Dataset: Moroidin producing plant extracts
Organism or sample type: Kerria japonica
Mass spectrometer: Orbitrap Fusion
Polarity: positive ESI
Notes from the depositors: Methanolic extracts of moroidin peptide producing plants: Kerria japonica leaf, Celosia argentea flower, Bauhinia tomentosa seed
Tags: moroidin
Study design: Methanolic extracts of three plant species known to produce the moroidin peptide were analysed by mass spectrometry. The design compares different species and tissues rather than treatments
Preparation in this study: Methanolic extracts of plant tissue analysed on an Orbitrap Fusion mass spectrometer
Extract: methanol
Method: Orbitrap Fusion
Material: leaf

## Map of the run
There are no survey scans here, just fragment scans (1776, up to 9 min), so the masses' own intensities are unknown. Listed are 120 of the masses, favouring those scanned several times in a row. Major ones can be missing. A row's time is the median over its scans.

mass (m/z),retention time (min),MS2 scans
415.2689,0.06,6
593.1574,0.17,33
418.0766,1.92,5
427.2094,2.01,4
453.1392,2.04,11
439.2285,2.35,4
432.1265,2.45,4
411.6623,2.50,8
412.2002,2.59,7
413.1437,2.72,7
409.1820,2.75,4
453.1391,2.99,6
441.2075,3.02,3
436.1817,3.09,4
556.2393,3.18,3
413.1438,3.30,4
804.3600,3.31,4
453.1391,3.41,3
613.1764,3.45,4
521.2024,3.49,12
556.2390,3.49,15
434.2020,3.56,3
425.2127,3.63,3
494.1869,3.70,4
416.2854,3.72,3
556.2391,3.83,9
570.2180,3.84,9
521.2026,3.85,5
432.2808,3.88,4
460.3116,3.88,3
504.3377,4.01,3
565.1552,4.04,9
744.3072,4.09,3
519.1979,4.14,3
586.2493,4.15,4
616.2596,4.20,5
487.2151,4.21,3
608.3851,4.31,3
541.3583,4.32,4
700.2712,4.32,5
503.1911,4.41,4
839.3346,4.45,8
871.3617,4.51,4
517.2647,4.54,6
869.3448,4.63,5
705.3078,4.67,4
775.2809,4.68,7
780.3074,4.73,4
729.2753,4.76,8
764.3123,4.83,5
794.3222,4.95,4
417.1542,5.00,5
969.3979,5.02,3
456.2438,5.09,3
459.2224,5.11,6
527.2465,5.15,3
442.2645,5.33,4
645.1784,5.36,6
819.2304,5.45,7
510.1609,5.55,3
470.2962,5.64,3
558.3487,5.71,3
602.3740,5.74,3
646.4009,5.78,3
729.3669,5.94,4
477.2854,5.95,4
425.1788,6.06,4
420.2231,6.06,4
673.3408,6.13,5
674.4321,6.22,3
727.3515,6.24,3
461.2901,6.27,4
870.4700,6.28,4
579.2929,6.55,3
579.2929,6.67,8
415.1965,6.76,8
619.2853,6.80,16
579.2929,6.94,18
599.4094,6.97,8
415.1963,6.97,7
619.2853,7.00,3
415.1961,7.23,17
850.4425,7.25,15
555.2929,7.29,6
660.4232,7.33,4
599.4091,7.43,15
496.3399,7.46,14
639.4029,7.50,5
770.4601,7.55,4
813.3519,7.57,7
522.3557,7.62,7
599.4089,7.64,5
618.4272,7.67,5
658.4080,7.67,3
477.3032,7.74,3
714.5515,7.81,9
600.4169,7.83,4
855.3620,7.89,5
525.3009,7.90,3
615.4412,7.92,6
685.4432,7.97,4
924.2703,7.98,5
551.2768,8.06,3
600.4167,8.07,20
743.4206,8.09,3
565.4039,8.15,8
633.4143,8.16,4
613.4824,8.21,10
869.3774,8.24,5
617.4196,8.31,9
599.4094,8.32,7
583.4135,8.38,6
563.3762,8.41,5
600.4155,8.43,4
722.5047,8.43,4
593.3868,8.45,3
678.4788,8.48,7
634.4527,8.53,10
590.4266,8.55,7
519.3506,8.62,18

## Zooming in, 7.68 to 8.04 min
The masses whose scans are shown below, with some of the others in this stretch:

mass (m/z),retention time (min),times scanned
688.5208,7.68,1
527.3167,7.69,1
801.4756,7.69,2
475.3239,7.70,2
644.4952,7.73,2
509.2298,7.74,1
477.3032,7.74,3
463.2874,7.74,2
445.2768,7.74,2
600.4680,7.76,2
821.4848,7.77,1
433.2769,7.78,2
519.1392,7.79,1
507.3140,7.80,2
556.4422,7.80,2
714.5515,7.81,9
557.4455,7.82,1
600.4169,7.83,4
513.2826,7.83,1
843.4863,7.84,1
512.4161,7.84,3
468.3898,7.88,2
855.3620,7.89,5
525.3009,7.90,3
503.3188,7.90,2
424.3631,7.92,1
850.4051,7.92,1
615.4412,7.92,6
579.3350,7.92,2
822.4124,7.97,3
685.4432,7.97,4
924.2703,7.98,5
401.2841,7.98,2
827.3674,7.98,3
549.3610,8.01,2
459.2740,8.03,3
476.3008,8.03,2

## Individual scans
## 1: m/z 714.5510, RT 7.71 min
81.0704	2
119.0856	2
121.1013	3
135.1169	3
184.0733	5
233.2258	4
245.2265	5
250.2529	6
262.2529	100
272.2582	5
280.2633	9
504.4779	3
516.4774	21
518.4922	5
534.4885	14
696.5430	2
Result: Likely formula C40H75NO9 ([M+H]+, ion C40H76NO9+). Likely class: Sphingolipids.
Annotated peaks:
534.4885: C34H64NO3+
518.4922: C34H64NO2+
516.4774: C34H62NO2+
280.2633: C18H34NO+
272.2582: C16H34NO2+
262.2529: C18H32N+
250.2529: C17H32N+
245.2265: C18H29+
233.2258: C17H29+

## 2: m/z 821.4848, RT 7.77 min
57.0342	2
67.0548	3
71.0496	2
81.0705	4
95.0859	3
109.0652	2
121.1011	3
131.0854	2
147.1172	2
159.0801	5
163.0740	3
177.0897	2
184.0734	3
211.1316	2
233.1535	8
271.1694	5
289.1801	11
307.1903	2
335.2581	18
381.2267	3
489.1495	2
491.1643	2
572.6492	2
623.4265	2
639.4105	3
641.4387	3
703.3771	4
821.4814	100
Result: Fragments with one fitting formula: 159.0801 C11H11O+, 147.1172 C11H15+, 131.0854 C10H11+, 121.1011 C9H13+, 109.0652 C7H9O+, 95.0859 C7H11+, 71.0496 C4H7O+. No confident formula. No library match.

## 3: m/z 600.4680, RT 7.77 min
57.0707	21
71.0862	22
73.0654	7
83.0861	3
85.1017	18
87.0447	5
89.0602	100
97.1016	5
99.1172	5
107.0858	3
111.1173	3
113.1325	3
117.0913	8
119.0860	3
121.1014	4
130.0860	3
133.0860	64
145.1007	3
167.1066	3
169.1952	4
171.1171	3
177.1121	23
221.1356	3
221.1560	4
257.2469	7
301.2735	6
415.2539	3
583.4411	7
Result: [M+NH4]+, C30H62O10, CCCCCCCCCCCCOCCOCCOCCOCCOCCOCCOCCOCCOCCO, Polidocanol [level 2] Branching and double-bond position are not determined by this spectrum.
Annotated peaks:
583.4411: C30H63O10+ (NH3 lost)
415.2539: C18H39O10+
301.2735: C18H37O3+
257.2469: C16H33O2+
177.1121: C8H17O4+
169.1952: C12H25+
133.0860: C6H13O3+
117.0913: C6H13O2+
113.1325: C8H17+
111.1173: C8H15+
99.1172: C7H15+
97.1016: C7H13+
89.0602: C4H9O2+
87.0447: C4H7O2+
85.1017: C6H13+
83.0861: C6H11+
73.0654: C4H9O+
71.0862: C5H11+
57.0707: C4H9+

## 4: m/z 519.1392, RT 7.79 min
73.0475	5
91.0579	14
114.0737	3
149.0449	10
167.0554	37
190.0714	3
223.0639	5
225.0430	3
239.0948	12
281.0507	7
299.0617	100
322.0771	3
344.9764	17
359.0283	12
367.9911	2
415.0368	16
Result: Reads as siloxane background ion.

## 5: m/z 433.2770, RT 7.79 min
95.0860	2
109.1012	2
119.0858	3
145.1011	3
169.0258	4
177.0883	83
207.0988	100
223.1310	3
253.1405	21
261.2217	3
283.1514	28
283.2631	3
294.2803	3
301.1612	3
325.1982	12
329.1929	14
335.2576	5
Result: Tentative composition C18H37N6O6+.
Annotated peaks:
329.1929: C13H25N6O4+
253.1405: C9H21N2O6+
207.0988: C8H11N6O+
177.0883: C7H9N6+
Structure candidates for C18H36N6O6 [M+H]+, most likely first:
CC(C)OCN(CO)c1nc(N(CO)COC(C)C)nc(N(CO)COC(C)C)n1, p=6%
CCC(CN(COC)c1nc(N(COC)COC)nc(N(COC)COC)n1)OC, p=4%
other, p=90%

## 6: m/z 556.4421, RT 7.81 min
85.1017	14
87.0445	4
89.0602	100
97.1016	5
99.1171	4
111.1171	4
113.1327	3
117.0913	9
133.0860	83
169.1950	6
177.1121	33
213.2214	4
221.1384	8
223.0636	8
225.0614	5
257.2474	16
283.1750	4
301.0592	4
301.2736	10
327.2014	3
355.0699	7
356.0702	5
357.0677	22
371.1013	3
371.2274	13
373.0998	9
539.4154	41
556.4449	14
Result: Tentatively Octaethylene glycol monododecyl ether, CCCCCCCCCCCCOCCOCCOCCOCCOCCOCCOCCOCCO or a related isomer (C28H58O9, [M+NH4]+).
Annotated peaks:
556.4449: C28H62NO9+ precursor
539.4154: C28H59O9+ (NH3 lost)
371.2274: C16H35O9+
301.2736: C18H37O3+
283.1750: C12H27O7+
257.2474: C16H33O2+
225.0614: C7H13O8+
221.1384: C10H21O5+
177.1121: C8H17O4+
169.1950: C12H25+
133.0860: C6H13O3+
117.0913: C6H13O2+
99.1171: C7H15+
97.1016: C7H13+
89.0602: C4H9O2+
87.0445: C4H7O2+
85.1017: C6H13+

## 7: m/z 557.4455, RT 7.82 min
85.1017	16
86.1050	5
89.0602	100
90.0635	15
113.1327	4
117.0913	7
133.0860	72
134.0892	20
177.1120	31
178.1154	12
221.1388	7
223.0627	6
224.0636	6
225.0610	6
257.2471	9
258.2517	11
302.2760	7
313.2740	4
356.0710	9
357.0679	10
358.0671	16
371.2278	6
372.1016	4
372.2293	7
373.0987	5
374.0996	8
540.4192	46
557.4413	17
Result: Tentatively Octaethylene glycol monododecyl ether, CCCCCCCCCCCCOCCOCCOCCOCCOCCOCCOCCOCCO or a related isomer (C28H58O9, [M+NH4]+). Likely class: Organooxygen compounds. The selected precursor is its M+1 isotope peak.

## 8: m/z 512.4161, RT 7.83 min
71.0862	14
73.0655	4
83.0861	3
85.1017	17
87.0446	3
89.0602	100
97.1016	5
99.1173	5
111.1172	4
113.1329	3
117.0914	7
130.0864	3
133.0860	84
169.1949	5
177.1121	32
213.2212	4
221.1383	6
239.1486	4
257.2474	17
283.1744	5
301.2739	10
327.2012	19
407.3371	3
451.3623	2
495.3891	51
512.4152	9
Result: Tentatively Dodecylheptaglycol, CCCCCCCCCCCCOCCOCCOCCOCCOCCOCCOCCO or a related isomer (C26H54O8, [M+NH4]+). Likely class: Organooxygen compounds.
Annotated peaks:
512.4152: C26H58NO8+ precursor
495.3891: C26H55O8+ (NH3 lost)
327.2012: C14H31O8+
283.1744: C12H27O7+
257.2474: C16H33O2+
221.1383: C10H21O5+
213.2212: C14H29O+
177.1121: C8H17O4+
169.1949: C12H25+
133.0860: C6H13O3+
117.0914: C6H13O2+
99.1173: C7H15+
97.1016: C7H13+
89.0602: C4H9O2+
85.1017: C6H13+
73.0655: C4H9O+
71.0862: C5H11+

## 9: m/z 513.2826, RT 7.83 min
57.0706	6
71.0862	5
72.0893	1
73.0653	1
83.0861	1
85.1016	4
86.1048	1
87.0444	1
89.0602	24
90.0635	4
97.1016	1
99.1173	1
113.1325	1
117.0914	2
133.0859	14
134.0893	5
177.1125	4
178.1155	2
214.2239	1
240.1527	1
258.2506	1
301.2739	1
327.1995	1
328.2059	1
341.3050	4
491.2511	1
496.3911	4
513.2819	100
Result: Fragments with one fitting formula: 133.0859 C6H13O3+, 117.0914 C6H13O2+, 97.1016 C7H13+, 89.0602 C4H9O2+, 85.1016 C6H13+. Often a marker: 133.0859 (polyethylene glycol unit), 89.0602 (polyethylene glycol unit); isomers are possible. Formula candidates: C23H46O10P+, score 0.32. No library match.

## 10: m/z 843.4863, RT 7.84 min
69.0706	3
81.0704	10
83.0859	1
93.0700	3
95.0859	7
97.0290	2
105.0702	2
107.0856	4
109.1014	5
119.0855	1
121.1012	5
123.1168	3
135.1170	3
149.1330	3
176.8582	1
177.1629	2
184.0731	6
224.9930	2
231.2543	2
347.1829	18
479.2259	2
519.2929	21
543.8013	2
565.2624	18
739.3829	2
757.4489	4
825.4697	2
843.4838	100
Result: Fragments with one fitting formula: 149.1330 C11H17+, 135.1170 C10H15+, 123.1168 C9H15+, 121.1012 C9H13+, 119.0855 C9H11+, 109.1014 C8H13+, 107.0856 C8H11+, 105.0702 C8H9+, 95.0859 C7H11+, 93.0700 C7H9+, 83.0859 C6H11+, 81.0704 C6H9+. No confident formula. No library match.

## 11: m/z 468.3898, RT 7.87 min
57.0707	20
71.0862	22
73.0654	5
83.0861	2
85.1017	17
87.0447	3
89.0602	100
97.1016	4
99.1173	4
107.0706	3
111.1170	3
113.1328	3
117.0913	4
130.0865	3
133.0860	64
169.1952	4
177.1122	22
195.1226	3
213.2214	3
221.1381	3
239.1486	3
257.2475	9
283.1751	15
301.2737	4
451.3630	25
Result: Tentatively Hexaethylene glycol monododecyl ether, CCCCCCCCCCCCOCCOCCOCCOCCOCCOCCO or a related isomer (C24H50O7, [M+NH4]+). Likely class: Organooxygen compounds.
Annotated peaks:
451.3630: C24H51O7+ (NH3 lost)
283.1751: C12H27O7+
257.2475: C16H33O2+
99.1173: C7H15+
97.1016: C7H13+
85.1017: C6H13+
73.0654: C4H9O+
71.0862: C5H11+
57.0707: C4H9+

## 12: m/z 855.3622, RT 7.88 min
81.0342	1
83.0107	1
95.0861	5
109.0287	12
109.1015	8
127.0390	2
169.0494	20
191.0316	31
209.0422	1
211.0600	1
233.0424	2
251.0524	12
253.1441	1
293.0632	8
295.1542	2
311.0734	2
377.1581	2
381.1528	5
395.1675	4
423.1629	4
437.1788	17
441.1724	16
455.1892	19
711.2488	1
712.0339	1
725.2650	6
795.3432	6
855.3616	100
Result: Likely formula C39H60O19 ([M+Na]+, ion C39H60NaO19+).
Annotated peaks:
855.3616: C39H60NaO19+ precursor
725.2650: C32H46NaO17+
455.1892: C20H32NaO10+
441.1724: C19H30NaO10+
437.1788: C20H30NaO9+
423.1629: C19H28NaO9+
395.1675: C18H28NaO8+
381.1528: C17H26NaO8+
377.1581: C18H26NaO7+
311.0734: C12H16NaO8+
295.1542: C16H23O5+
293.0632: C12H14NaO7+
253.1441: C14H21O4+
251.0524: C10H12NaO6+
233.0424: C10H10NaO5+
211.0600: C10H11O5+
191.0316: C8H8NaO4+
169.0494: C8H9O4+
127.0390: C6H7O3+
109.1015: C8H13+
109.0287: C6H5O2+
95.0861: C7H11+
81.0342: C5H5O+

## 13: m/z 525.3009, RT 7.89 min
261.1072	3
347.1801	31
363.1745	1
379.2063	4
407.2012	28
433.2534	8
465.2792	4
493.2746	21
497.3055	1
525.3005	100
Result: Mass differences fit CH4O to 493.2746, C2H4O2 to 465.2792. Formula candidates: C35H41O4+, score 0.25. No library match.

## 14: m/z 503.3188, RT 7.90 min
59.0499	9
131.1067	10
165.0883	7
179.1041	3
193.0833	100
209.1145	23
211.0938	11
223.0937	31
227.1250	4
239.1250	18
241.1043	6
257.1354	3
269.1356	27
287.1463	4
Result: Fragments with one fitting formula: 131.1067 C7H15O2+. Formula candidates: C24H48NaO9+, score 0.27. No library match.

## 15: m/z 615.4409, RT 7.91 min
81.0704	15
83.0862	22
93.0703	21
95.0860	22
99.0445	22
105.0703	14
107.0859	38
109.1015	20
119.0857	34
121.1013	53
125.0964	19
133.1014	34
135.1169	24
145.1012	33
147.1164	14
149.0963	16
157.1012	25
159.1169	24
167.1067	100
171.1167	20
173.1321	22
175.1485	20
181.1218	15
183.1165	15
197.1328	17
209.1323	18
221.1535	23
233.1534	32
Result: Tentative composition C41H59O4+.
Annotated peaks:
233.1534: C15H21O2+
221.1535: C14H21O2+
209.1323: C16H17+
197.1328: C15H17+
183.1165: C14H15+
181.1218: C11H17O2+
175.1485: C13H19+
173.1321: C13H17+
171.1167: C13H15+
167.1067: C10H15O2+
159.1169: C12H15+
157.1012: C12H13+
149.0963: C10H13O+
147.1164: C11H15+
145.1012: C11H13+
135.1169: C10H15+
133.1014: C10H13+
125.0964: C8H13O+
121.1013: C9H13+
119.0857: C9H11+
109.1015: C8H13+
107.0859: C8H11+
105.0703: C8H9+
99.0445: C5H7O2+
95.0860: C7H11+
93.0703: C7H9+
83.0862: C6H11+
81.0704: C6H9+

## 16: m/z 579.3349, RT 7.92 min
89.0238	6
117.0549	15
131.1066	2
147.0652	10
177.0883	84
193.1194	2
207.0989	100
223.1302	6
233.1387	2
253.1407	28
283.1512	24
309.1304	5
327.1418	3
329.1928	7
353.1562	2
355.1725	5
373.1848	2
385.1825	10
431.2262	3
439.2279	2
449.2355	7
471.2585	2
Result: Fragments with one fitting formula: 147.0652 C6H11O4+, 117.0549 C5H9O3+, 89.0238 C3H5O3+. No confident formula. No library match.

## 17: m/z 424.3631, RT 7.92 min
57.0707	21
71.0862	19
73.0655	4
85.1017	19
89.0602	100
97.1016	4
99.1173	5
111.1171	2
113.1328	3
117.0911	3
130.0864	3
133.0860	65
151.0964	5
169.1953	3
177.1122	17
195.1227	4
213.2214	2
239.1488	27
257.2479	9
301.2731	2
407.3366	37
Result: Likely Laureth-5, CCCCCCCCCCCCOCCOCCOCCOCCOCCO or a close isomer (C22H46O6, [M+NH4]+). Likely class: Organooxygen compounds.
Annotated peaks:
407.3366: C22H47O6+ (NH3 lost)
239.1488: C10H23O6+
195.1227: C8H19O5+
151.0964: C6H15O4+
99.1173: C7H15+
97.1016: C7H13+
85.1017: C6H13+
73.0655: C4H9O+
71.0862: C5H11+
57.0707: C4H9+

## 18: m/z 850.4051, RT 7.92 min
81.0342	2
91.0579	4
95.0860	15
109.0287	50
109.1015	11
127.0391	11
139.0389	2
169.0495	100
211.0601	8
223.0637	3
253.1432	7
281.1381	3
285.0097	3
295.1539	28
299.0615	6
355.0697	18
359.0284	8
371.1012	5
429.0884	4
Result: Appears at about the same time as scan 12, and the two masses fit one molecule, C39H60O19, as [M+Na]+ there and [M+NH4]+ here. So this ion is probably C39H64NO19+.
Annotated peaks:
355.0697: C18H13NO7+•
299.0615: C9H15O11+
295.1539: C16H23O5+
253.1432: C14H21O4+
211.0601: C10H11O5+
169.0495: C8H9O4+
127.0391: C6H7O3+
109.1015: C8H13+
109.0287: C6H5O2+
95.0860: C7H11+

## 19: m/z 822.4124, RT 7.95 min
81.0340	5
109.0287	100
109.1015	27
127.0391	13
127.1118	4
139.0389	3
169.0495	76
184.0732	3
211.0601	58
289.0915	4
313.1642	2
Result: Likely formula C38H60O18 ([M+NH4]+, ion C38H64NO18+).
Annotated peaks:
289.0915: C12H17O8+
211.0601: C10H11O5+
169.0495: C8H9O4+
127.0391: C6H7O3+
109.1015: C8H13+
109.0287: C6H5O2+
81.0340: C5H5O+

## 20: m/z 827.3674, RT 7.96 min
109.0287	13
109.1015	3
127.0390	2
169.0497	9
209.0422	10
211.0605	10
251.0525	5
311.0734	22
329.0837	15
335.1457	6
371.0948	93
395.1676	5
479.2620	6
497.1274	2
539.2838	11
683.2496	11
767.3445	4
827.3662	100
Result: Likely formula C38H60O18 ([M+Na]+, ion C38H60NaO18+). Likely class: Saccharolipids.
Annotated peaks:
827.3662: C38H60NaO18+ precursor
539.2838: C26H44NaO10+
479.2620: C24H40NaO8+
395.1676: C18H28NaO8+
371.0948: C14H20NaO10+
329.0837: C12H18NaO9+
311.0734: C12H16NaO8+
251.0525: C10H12NaO6+
211.0605: C10H11O5+
209.0422: C8H10NaO5+
169.0497: C8H9O4+
109.0287: C6H5O2+

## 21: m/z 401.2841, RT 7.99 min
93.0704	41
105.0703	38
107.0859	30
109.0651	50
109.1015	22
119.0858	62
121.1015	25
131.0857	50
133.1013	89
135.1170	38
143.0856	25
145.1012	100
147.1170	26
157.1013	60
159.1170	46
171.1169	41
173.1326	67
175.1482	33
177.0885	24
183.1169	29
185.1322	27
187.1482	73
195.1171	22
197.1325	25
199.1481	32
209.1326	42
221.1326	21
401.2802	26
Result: Formula candidates: C29H37O+, score 0.90. If C29H37O+: fragment formulas: 221.1326 C17H17+, 209.1326 C16H17+, 199.1481 C15H19+, 197.1325 C15H17+, 195.1171 C15H15+, 187.1482 C14H19+, 185.1322 C14H17+, 183.1169 C14H15+, 175.1482 C13H19+, 173.1326 C13H17+, 171.1169 C13H15+, 159.1170 C12H15+, 157.1013 C12H13+, 147.1170 C11H15+, 145.1012 C11H13+, 143.0856 C11H11+, 135.1170 C10H15+, 133.1013 C10H13+, 131.0857 C10H11+, 121.1015 C9H13+, 119.0858 C9H11+, 109.1015 C8H13+, 109.0651 C7H9O+, 107.0859 C8H11+, 105.0703 C8H9+, 93.0704 C7H9+. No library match.

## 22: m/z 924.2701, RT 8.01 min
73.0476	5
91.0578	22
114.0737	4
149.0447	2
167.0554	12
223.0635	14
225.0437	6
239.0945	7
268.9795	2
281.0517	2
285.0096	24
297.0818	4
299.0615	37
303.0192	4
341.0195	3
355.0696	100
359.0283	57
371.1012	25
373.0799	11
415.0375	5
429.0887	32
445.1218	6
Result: Reads as siloxane background ion.

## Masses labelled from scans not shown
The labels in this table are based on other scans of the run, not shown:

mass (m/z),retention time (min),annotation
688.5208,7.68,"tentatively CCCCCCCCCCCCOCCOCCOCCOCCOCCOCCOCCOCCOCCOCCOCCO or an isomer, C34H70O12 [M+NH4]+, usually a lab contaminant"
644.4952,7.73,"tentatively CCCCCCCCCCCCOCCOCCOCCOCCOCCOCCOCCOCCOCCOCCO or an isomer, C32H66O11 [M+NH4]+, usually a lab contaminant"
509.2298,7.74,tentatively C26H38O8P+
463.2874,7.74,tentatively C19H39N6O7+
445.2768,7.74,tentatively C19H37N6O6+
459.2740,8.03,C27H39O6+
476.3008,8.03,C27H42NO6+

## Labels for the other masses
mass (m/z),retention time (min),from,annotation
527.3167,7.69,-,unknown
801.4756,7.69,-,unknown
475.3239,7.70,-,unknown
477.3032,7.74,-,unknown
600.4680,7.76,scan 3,"putatively Polidocanol or an isomer, C30H62O10 [M+NH4]+, usually a lab contaminant"
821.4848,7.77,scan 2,unknown
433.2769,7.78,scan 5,tentatively C18H37N6O6+
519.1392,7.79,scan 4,probably a siloxane background ion
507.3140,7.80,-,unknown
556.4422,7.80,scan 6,"tentatively Octaethylene glycol monododecyl ether or an isomer, C28H58O9 [M+NH4]+, usually a lab contaminant"
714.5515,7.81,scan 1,probably C40H75NO9 [M+H]+
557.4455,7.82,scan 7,perhaps an isotope peak of C28H62NO9+
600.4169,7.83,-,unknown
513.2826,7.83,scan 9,unknown
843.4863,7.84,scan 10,unknown
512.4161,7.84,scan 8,"tentatively Dodecylheptaglycol or an isomer, C26H54O8 [M+NH4]+, usually a lab contaminant"
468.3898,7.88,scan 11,"tentatively Hexaethylene glycol monododecyl ether or an isomer, C24H50O7 [M+NH4]+, usually a lab contaminant"
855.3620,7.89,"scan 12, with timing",probably [M+Na]+ of the molecule that gives 850.4051 (C39H60O19)
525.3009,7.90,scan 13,unknown
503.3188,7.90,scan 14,unknown
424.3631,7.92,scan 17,"likely Laureth-5 or an isomer, C22H46O6 [M+NH4]+, usually a lab contaminant"
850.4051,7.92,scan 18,probably C39H60O19 [M+NH4]+
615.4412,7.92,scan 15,tentatively C41H59O4+
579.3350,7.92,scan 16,unknown
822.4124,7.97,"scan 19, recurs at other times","probably C38H60O18 [M+NH4]+ (perhaps background, or a peak's tail)"
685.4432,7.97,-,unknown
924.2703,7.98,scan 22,probably a siloxane background ion
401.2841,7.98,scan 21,unknown
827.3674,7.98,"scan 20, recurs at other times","probably C38H60O18 [M+Na]+ (perhaps background, or a peak's tail)"
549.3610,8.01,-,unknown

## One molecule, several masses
- At 7.92 min, 2 masses probably come from one molecule, C39H60O19: 850.4051 [M+NH4]+ and 855.3620 [M+Na]+.